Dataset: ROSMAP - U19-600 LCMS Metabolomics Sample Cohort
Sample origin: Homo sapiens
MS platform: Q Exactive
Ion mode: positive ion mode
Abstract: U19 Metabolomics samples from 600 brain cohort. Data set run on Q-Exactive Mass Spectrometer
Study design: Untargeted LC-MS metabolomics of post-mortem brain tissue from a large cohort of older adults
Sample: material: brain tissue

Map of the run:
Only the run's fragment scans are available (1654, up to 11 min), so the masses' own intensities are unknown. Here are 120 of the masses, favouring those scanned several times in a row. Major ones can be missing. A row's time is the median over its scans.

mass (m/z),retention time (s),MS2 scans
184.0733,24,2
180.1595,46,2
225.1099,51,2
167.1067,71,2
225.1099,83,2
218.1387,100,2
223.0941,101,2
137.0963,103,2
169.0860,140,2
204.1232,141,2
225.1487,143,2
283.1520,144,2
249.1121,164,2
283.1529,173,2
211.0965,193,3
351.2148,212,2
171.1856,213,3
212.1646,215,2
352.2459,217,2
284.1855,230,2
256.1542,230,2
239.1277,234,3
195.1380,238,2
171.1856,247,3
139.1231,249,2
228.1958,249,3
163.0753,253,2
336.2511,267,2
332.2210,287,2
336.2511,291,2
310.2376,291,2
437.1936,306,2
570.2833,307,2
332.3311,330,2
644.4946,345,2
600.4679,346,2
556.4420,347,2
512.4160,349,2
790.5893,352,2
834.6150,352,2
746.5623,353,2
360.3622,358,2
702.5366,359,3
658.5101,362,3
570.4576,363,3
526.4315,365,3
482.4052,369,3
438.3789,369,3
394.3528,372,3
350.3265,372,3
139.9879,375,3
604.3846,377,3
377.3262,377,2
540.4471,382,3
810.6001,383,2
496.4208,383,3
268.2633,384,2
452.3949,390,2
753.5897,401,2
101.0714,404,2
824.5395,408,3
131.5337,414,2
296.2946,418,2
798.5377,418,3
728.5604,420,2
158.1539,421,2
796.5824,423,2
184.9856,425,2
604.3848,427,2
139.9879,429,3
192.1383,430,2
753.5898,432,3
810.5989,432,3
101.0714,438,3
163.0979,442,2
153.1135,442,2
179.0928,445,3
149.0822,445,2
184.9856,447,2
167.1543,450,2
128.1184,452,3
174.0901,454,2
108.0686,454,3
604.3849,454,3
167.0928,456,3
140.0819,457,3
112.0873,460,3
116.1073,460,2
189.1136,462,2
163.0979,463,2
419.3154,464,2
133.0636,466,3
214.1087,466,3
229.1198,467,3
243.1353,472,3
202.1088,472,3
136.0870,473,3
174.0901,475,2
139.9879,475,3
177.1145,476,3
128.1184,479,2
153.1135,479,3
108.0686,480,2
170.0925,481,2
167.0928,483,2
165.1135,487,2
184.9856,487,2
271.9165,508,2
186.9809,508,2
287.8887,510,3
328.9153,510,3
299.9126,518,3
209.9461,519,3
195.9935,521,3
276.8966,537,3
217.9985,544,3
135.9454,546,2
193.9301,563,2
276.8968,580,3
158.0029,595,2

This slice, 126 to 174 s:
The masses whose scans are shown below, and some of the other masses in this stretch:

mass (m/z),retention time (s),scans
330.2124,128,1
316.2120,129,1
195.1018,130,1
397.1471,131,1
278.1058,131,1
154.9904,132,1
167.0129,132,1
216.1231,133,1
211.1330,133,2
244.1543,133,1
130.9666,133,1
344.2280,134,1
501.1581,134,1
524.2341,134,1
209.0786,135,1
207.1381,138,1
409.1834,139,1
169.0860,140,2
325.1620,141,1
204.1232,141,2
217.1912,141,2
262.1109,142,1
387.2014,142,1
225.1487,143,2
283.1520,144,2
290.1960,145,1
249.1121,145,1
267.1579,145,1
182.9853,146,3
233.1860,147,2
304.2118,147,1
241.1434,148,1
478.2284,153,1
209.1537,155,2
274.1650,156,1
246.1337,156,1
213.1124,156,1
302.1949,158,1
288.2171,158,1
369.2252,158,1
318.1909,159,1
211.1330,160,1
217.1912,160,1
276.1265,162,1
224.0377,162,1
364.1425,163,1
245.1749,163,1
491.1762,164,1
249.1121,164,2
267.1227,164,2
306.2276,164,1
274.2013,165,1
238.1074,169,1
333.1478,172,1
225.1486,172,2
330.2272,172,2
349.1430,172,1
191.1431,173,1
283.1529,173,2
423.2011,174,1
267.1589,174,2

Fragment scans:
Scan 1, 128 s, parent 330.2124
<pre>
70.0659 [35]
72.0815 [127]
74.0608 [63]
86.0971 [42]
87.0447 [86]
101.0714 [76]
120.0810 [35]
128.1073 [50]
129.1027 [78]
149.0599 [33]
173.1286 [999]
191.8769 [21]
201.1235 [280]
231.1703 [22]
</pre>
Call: Ion formula probably C14H28N5O4+. This spectrum alone may not be enough to confirm it.
Peak assignments:
  72.0815 C4H10N+
  74.0608 C3H8NO+
  86.0971 C5H12N+
  87.0447 C4H7O2+
  101.0714 C4H9N2O+
  128.1073 C7H14NO+
  129.1027 C6H13N2O+
  173.1286 C8H17N2O2+
  201.1235 C9H17N2O3+

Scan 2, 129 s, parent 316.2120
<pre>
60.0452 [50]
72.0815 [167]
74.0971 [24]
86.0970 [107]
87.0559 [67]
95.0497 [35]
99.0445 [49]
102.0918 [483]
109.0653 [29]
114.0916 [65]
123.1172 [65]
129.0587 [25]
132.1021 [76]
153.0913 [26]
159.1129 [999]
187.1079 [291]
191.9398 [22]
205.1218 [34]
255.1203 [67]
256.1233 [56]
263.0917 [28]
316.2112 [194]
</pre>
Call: Ion formula probably C16H30NO5+. This scan alone may not settle the call. Much of the strong signal is not assigned to this ion.

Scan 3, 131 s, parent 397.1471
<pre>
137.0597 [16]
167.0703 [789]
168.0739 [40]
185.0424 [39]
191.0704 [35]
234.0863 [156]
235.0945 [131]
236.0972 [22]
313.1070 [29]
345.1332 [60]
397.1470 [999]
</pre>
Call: Tentatively Dihydrosyringin, COc1cc(CCCO)cc(OC)c1OC1OC(CO)C(O)C(O)C1O or a related isomer (C17H26O9, [M+Na]+).
Peak assignments:
  167.0703 C9H11O3+
  185.0424 C6H10NaO5+
  191.0704 C11H11O3+
  234.0863 C11H15NaO4+•
  235.0945 C11H16NaO4+
  397.1470 C17H26NaO9+ (precursor)
Ranked candidates for C17H26O9 [M+Na]+:
  Dihydrosyringin, COc1cc(CCCO)cc(OC)c1OC1OC(CO)C(O)C(O)C1O: 0.41
  not listed: 0.59

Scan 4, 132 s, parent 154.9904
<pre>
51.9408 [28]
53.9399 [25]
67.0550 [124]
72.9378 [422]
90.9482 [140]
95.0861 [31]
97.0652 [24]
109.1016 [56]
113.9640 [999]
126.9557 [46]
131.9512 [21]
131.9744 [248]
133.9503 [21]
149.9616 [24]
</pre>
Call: Reads as inorganic or metal-containing ion.

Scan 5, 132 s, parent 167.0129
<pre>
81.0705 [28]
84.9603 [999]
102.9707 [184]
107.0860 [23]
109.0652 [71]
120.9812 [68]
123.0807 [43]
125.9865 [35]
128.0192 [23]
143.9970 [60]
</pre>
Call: Reads as inorganic or metal-containing ion.

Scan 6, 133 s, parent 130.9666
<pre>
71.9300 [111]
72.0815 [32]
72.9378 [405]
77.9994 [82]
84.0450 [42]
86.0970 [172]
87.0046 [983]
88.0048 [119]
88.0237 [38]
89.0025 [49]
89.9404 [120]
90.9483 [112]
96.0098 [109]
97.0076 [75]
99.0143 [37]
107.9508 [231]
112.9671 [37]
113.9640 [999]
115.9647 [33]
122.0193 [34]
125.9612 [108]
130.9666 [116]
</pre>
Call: Reads as iron adduct ion (FeC2H5NO2+).

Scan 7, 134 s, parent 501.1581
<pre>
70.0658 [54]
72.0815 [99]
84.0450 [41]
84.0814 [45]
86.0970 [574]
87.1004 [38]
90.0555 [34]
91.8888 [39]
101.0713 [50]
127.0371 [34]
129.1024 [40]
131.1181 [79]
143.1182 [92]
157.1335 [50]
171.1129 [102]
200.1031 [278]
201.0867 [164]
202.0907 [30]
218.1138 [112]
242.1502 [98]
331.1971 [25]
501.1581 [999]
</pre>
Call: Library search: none. No confident formula. Low-mass fragments fit 171.1129 C8H15N2O2+, 157.1335 C8H17N2O+, 143.1182 C7H15N2O+, 131.1181 C6H15N2O+, 129.1024 C6H13N2O+, 101.0713 C4H9N2O+, 90.0555 C3H8NO2+, 86.0970 C5H12N+, 84.0814 C5H10N+, 84.0450 C4H6NO+.

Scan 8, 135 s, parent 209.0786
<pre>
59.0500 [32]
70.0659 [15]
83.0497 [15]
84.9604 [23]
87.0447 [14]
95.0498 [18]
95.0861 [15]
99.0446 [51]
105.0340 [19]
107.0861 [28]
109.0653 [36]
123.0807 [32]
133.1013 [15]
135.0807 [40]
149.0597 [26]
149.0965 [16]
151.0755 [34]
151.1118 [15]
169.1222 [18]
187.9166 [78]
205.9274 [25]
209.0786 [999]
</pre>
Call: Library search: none. No confident formula. Low-mass fragments fit 123.0807 C8H11O+, 109.0653 C7H9O+, 107.0861 C8H11+, 99.0446 C5H7O2+, 95.0861 C7H11+, 95.0498 C6H7O+, 87.0447 C4H7O2+, 83.0497 C5H7O+.

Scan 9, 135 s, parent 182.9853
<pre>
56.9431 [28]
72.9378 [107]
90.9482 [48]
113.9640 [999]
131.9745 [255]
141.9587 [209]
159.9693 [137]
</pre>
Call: Reads as inorganic or metal-containing ion.

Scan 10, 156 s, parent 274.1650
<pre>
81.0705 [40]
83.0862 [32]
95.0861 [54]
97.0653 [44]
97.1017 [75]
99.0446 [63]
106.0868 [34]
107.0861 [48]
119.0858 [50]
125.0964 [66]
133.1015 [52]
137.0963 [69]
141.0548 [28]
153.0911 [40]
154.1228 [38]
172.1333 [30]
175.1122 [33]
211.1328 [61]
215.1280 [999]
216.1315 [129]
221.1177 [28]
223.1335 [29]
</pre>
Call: Ion C13H24NO5+, likely [M+NH4]+ of C13H20O5; structure open.
Peak assignments:
  81.0705 C6H9+
  95.0861 C7H11+
  97.0653 C6H9O+
  97.1017 C7H13+
  99.0446 C5H7O2+
  107.0861 C8H11+
  119.0858 C9H11+
  125.0964 C8H13O+
  133.1015 C10H13+
  137.0963 C9H13O+
  153.0911 C9H13O2+
  211.1328 C12H19O3+
  215.1280 C11H19O4+

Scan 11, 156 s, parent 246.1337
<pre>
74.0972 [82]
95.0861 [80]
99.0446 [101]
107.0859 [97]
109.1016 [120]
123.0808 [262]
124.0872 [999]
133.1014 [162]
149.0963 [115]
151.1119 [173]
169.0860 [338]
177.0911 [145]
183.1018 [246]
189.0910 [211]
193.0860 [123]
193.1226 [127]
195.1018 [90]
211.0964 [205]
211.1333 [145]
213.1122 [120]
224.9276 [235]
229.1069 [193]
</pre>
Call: Ion C11H20NO5+, likely [M+NH4]+ of C11H16O5; structure open.
Peak assignments:
  95.0861 C7H11+
  99.0446 C5H7O2+
  107.0859 C8H11+
  109.1016 C8H13+
  123.0808 C8H11O+
  133.1014 C10H13+
  149.0963 C10H13O+
  151.1119 C10H15O+
  169.0860 C9H13O3+
  183.1018 C10H15O3+
  193.0860 C11H13O3+
  211.0964 C11H15O4+
  229.1069 C11H17O5+

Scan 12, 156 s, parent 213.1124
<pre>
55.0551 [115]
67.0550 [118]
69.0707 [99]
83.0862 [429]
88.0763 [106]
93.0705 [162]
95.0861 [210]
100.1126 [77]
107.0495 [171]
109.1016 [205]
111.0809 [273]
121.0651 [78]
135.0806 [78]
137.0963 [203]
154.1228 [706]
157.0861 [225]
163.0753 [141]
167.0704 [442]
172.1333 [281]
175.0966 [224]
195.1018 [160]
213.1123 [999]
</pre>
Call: Composition C11H17O4+; not identified further.
Peak assignments:
  55.0551 C4H7+
  67.0550 C5H7+
  69.0707 C5H9+
  83.0862 C6H11+
  93.0705 C7H9+
  95.0861 C7H11+
  107.0495 C7H7O+
  109.1016 C8H13+
  111.0809 C7H11O+
  121.0651 C8H9O+
  135.0806 C9H11O+
  137.0963 C9H13O+
  157.0861 C8H13O3+
  163.0753 C10H11O2+
  167.0704 C9H11O3+
  175.0966 C8H15O4+
  195.1018 C11H15O3+
  213.1123 C11H17O4+ (precursor)
Ranked candidates for C11H16O4 [M+H]+:
  8-oxo-8-prop-2-ynoxyoctanoic acid, C#CCOC(=O)CCCCCCC(=O)O: 0.20
  not listed: 0.80

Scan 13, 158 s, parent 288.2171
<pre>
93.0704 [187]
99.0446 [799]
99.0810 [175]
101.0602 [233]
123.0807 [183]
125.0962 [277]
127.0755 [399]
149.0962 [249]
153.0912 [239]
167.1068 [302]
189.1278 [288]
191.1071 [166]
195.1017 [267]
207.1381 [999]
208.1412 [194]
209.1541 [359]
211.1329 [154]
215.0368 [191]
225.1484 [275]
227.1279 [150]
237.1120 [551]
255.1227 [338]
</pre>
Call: Ion C15H30NO4+, likely [M+NH4]+ of C15H26O4; structure open.
Peak assignments:
  93.0704 C7H9+
  99.0446 C5H7O2+
  99.0810 C6H11O+
  101.0602 C5H9O2+
  123.0807 C8H11O+
  125.0962 C8H13O+
  127.0755 C7H11O2+
  149.0962 C10H13O+
  153.0912 C9H13O2+
  189.1278 C13H17O+
  207.1381 C13H19O2+
  209.1541 C13H21O2+
  211.1329 C12H19O3+
  225.1484 C13H21O3+

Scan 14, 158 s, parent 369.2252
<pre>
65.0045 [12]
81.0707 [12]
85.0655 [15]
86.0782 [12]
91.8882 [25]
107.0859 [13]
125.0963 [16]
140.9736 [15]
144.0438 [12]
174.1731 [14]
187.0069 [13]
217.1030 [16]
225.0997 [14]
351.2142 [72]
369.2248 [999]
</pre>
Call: Ion formula probably C18H34NaO6+. This scan alone may not settle the call.

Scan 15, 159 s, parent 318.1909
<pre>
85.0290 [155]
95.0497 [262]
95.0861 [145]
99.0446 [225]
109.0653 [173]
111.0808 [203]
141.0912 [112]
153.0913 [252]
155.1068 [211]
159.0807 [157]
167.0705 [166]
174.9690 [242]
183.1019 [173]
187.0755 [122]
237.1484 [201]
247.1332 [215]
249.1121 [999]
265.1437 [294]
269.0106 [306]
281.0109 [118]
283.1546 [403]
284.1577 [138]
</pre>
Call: Ion C15H28NO6+, likely [M+NH4]+ of C15H24O6; structure open. This scan alone may not settle the call.
Peak assignments:
  85.0290 C4H5O2+
  95.0497 C6H7O+
  95.0861 C7H11+
  99.0446 C5H7O2+
  109.0653 C7H9O+
  111.0808 C7H11O+
  141.0912 C8H13O2+
  153.0913 C9H13O2+
  155.1068 C9H15O2+
  159.0807 C11H11O+
  167.0705 C9H11O3+
  183.1019 C10H15O3+
  187.0755 C12H11O2+
  237.1484 C14H21O3+
  247.1332 C15H19O3+
  265.1437 C15H21O4+
  283.1546 C15H23O5+

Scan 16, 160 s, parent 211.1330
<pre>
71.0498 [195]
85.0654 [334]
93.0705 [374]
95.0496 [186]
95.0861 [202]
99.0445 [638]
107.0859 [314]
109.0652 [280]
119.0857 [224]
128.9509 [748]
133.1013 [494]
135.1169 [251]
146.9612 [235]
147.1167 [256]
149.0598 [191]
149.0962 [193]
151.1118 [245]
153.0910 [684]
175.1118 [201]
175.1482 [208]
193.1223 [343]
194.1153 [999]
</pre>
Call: Ion C12H19O3+, likely [M+H]+ of C12H18O3; structure open.
Peak assignments:
  71.0498 C4H7O+
  85.0654 C5H9O+
  93.0705 C7H9+
  95.0496 C6H7O+
  95.0861 C7H11+
  99.0445 C5H7O2+
  107.0859 C8H11+
  109.0652 C7H9O+
  119.0857 C9H11+
  133.1013 C10H13+
  135.1169 C10H15+
  147.1167 C11H15+
  149.0598 C9H9O2+
  149.0962 C10H13O+
  151.1118 C10H15O+
  153.0910 C9H13O2+
  175.1118 C12H15O+
  193.1223 C12H17O2+

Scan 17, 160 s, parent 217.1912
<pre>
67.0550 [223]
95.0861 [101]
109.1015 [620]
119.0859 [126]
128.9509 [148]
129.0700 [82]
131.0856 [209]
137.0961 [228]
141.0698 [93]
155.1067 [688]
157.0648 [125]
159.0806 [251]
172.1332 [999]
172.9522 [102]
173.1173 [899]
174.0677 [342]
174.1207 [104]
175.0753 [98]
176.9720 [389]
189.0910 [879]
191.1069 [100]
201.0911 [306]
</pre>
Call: Ion formula probably C11H25N2O2+. Another ion of the same compound would help confirm this. Much of the strong signal is not assigned to this ion.

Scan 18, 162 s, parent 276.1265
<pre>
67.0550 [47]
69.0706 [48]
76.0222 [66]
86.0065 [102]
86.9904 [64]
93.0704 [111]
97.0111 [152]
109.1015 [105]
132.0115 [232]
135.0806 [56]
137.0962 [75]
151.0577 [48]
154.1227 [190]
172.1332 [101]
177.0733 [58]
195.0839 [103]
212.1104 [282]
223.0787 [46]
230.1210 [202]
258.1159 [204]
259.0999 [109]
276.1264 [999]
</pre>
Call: Tentatively 2-(7-carboxyheptyl)-1,3-thiazolidine-4-carboxylic acid, O=C(O)CCCCCCCC1NC(C(=O)O)CS1 (C12H21NO4S, [M+H]+). Likely class: Carboxylic acids and derivatives.
Peak assignments:
  67.0550 C5H7+
  69.0706 C5H9+
  76.0222 C2H6NS+
  86.0065 C3H4NS+
  86.9904 C3H3OS+
  93.0704 C7H9+
  97.0111 C5H5S+
  109.1015 C8H13+
  132.0115 C4H6NO2S+
  135.0806 C9H11O+
  137.0962 C9H13O+
  151.0577 C9H11S+
  154.1227 C9H16NO+
  172.1332 C9H18NO2+
  177.0733 C11H13S+
  195.0839 C11H15OS+
  212.1104 C11H18NOS+
  223.0787 C12H15O2S+
  230.1210 C11H20NO2S+
  258.1159 C12H20NO3S+
  259.0999 C12H19O4S+
  276.1264 C12H22NO4S+ (precursor)
Ranked candidates for C12H21NO4S [M+H]+:
  2-(7-carboxyheptyl)-1,3-thiazolidine-4-carboxylic acid, O=C(O)CCCCCCCC1NC(C(=O)O)CS1: 0.68
  not listed: 0.32

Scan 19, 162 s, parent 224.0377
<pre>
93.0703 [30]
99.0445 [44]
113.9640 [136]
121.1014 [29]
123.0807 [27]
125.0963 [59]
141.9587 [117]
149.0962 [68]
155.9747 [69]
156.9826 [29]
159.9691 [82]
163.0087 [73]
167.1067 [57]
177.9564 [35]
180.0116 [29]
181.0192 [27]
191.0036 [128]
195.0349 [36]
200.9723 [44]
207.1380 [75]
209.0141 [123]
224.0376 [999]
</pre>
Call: Ion C10H10NO3S+, likely [M+H]+ of C10H9NO3S; structure open.
Peak assignments:
  93.0703 C7H9+
  99.0445 C5H7O2+
  113.9640 C3NO2S+
  156.9826 C5H3NO3S+•
  163.0087 C8H5NOS+•
  180.0116 C8H6NO2S+
  181.0192 C8H7NO2S+•
  191.0036 C9H5NO2S+•
  195.0349 C9H9NO2S+•
  209.0141 C9H7NO3S+•
  224.0376 C10H10NO3S+ (precursor)

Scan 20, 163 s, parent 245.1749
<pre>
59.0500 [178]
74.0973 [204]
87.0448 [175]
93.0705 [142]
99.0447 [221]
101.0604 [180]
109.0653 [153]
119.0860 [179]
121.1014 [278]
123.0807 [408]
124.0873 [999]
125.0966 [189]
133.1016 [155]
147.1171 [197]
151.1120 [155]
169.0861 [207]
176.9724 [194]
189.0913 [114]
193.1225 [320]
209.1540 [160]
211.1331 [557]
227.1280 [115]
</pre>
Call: Ion C13H25O4+, likely [M+H]+ of C13H24O4; structure open. This scan alone may not settle the call.
Peak assignments:
  59.0500 C3H7O+
  87.0448 C4H7O2+
  93.0705 C7H9+
  99.0447 C5H7O2+
  101.0604 C5H9O2+
  109.0653 C7H9O+
  119.0860 C9H11+
  121.1014 C9H13+
  123.0807 C8H11O+
  125.0966 C8H13O+
  133.1016 C10H13+
  147.1171 C11H15+
  151.1120 C10H15O+
  193.1225 C12H17O2+
  209.1540 C13H21O2+
  211.1331 C12H19O3+

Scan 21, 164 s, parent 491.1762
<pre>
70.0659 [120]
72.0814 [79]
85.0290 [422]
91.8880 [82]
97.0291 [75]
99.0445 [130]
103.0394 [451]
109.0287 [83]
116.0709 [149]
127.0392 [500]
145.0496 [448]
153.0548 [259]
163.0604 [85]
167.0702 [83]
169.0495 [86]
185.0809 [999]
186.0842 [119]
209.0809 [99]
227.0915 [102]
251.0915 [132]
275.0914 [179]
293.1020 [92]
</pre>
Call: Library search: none. No confident formula. Low-mass fragments fit 163.0604 C6H11O5+, 153.0548 C8H9O3+, 145.0496 C6H9O4+, 127.0392 C6H7O3+, 116.0709 C5H10NO2+, 109.0287 C6H5O2+, 103.0394 C4H7O3+, 99.0445 C5H7O2+, 97.0291 C5H5O2+, 85.0290 C4H5O2+, 72.0814 C4H10N+.

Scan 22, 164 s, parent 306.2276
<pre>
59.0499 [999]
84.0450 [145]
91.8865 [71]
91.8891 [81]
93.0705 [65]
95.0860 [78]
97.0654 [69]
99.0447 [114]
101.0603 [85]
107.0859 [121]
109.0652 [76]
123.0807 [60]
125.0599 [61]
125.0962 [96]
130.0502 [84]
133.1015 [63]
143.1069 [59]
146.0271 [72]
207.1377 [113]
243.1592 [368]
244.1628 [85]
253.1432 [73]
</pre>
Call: Ion C15H32NO5+, likely [M+NH4]+ of C15H28O5; structure open.
Peak assignments:
  59.0499 C3H7O+
  93.0705 C7H9+
  95.0860 C7H11+
  97.0654 C6H9O+
  99.0447 C5H7O2+
  101.0603 C5H9O2+
  107.0859 C8H11+
  109.0652 C7H9O+
  123.0807 C8H11O+
  125.0599 C7H9O2+
  125.0962 C8H13O+
  133.1015 C10H13+
  143.1069 C8H15O2+
  207.1377 C13H19O2+
  243.1592 C13H23O4+

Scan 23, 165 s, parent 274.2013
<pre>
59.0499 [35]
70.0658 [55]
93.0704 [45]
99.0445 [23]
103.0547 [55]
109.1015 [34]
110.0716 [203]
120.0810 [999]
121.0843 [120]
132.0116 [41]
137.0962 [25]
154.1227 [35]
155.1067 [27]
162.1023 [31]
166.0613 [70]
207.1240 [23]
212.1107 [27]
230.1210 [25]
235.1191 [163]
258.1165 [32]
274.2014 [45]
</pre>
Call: Ion formula probably C14H28NO4+. This scan alone may not settle the call.
Peak assignments:
  70.0658 C4H8N+
  93.0704 C7H9+
  103.0547 C8H7+
  120.0810 C8H10N+
  274.2014 C14H28NO4+ (precursor)

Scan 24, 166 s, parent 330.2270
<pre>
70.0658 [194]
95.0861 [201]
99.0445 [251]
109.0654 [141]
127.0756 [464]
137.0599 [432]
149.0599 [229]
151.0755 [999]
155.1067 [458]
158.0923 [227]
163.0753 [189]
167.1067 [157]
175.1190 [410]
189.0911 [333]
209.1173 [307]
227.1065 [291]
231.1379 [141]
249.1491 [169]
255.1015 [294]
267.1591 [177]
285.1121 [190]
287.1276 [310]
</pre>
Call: Ion formula probably C17H32NO5+.
Peak assignments:
  95.0861 C7H11+
  99.0445 C5H7O2+
  109.0654 C7H9O+
  127.0756 C7H11O2+
  137.0599 C8H9O2+
  149.0599 C9H9O2+
  151.0755 C9H11O2+
  155.1067 C9H15O2+
  163.0753 C10H11O2+
  167.1067 C10H15O2+
  231.1379 C15H19O2+
  249.1491 C15H21O3+
  267.1591 C15H23O4+

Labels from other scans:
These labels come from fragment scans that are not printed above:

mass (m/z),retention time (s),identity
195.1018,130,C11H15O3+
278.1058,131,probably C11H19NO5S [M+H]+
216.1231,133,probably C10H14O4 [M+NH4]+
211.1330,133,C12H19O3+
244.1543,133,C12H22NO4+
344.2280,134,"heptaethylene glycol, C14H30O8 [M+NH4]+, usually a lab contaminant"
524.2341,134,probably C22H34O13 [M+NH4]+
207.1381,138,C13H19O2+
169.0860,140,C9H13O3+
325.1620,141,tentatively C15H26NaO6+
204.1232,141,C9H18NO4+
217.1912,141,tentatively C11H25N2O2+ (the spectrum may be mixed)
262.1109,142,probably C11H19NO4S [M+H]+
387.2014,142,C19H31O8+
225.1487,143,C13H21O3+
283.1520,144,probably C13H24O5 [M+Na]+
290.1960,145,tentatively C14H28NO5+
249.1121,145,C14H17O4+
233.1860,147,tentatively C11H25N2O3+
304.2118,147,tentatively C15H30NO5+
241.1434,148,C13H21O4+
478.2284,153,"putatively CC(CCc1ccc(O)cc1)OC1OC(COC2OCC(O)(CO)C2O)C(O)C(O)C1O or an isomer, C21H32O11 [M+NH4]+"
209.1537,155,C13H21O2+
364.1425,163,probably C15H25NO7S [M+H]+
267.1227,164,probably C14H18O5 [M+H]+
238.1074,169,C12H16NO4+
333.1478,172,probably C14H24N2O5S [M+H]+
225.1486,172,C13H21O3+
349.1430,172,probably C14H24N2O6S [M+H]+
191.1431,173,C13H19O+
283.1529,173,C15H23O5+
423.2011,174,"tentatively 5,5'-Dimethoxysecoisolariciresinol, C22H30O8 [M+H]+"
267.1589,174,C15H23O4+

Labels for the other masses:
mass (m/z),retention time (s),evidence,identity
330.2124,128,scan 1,tentatively C14H28N5O4+
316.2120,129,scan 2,tentatively C16H30NO5+ (the spectrum may be mixed)
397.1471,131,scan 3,"tentatively Dihydrosyringin or an isomer, C17H26O9 [M+Na]+"
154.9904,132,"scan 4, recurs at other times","probably an inorganic or metal-containing ion (perhaps background, or a peak's tail)"
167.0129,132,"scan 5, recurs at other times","probably an inorganic or metal-containing ion (perhaps background, or a peak's tail)"
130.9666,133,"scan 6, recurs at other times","probably an iron adduct ion (perhaps background, or a peak's tail)"
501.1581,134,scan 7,unlabelled
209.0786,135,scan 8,unlabelled
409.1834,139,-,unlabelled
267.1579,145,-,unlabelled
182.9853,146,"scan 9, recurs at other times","probably an inorganic or metal-containing ion (perhaps background, or a peak's tail)"
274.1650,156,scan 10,probably C13H20O5 [M+NH4]+
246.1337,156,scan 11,probably C11H16O5 [M+NH4]+
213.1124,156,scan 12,C11H17O4+
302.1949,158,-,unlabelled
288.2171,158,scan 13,probably C15H26O4 [M+NH4]+
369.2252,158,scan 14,tentatively C18H34NaO6+
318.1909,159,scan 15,probably C15H24O6 [M+NH4]+
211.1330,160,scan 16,probably C12H18O3 [M+H]+
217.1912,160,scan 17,tentatively C11H25N2O2+ (the spectrum may be mixed)
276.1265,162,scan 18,"tentatively 2-(7-carboxyheptyl)-1,3-thiazolidine-4-carboxylic acid, C12H21NO4S [M+H]+"
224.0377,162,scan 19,probably C10H9NO3S [M+H]+
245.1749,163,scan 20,probably C13H24O4 [M+H]+
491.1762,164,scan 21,unlabelled
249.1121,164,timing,probably [M+H-H2O]+ of the molecule that gives 267.1227 (C14H18O5)
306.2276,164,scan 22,probably C15H28O5 [M+NH4]+
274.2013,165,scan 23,tentatively C14H28NO4+
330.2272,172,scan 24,tentatively C17H32NO5+

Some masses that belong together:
- At 164 s, 2 masses probably come from one molecule, C14H18O5: 267.1227 [M+H]+ and 249.1121 [M+H-H2O]+.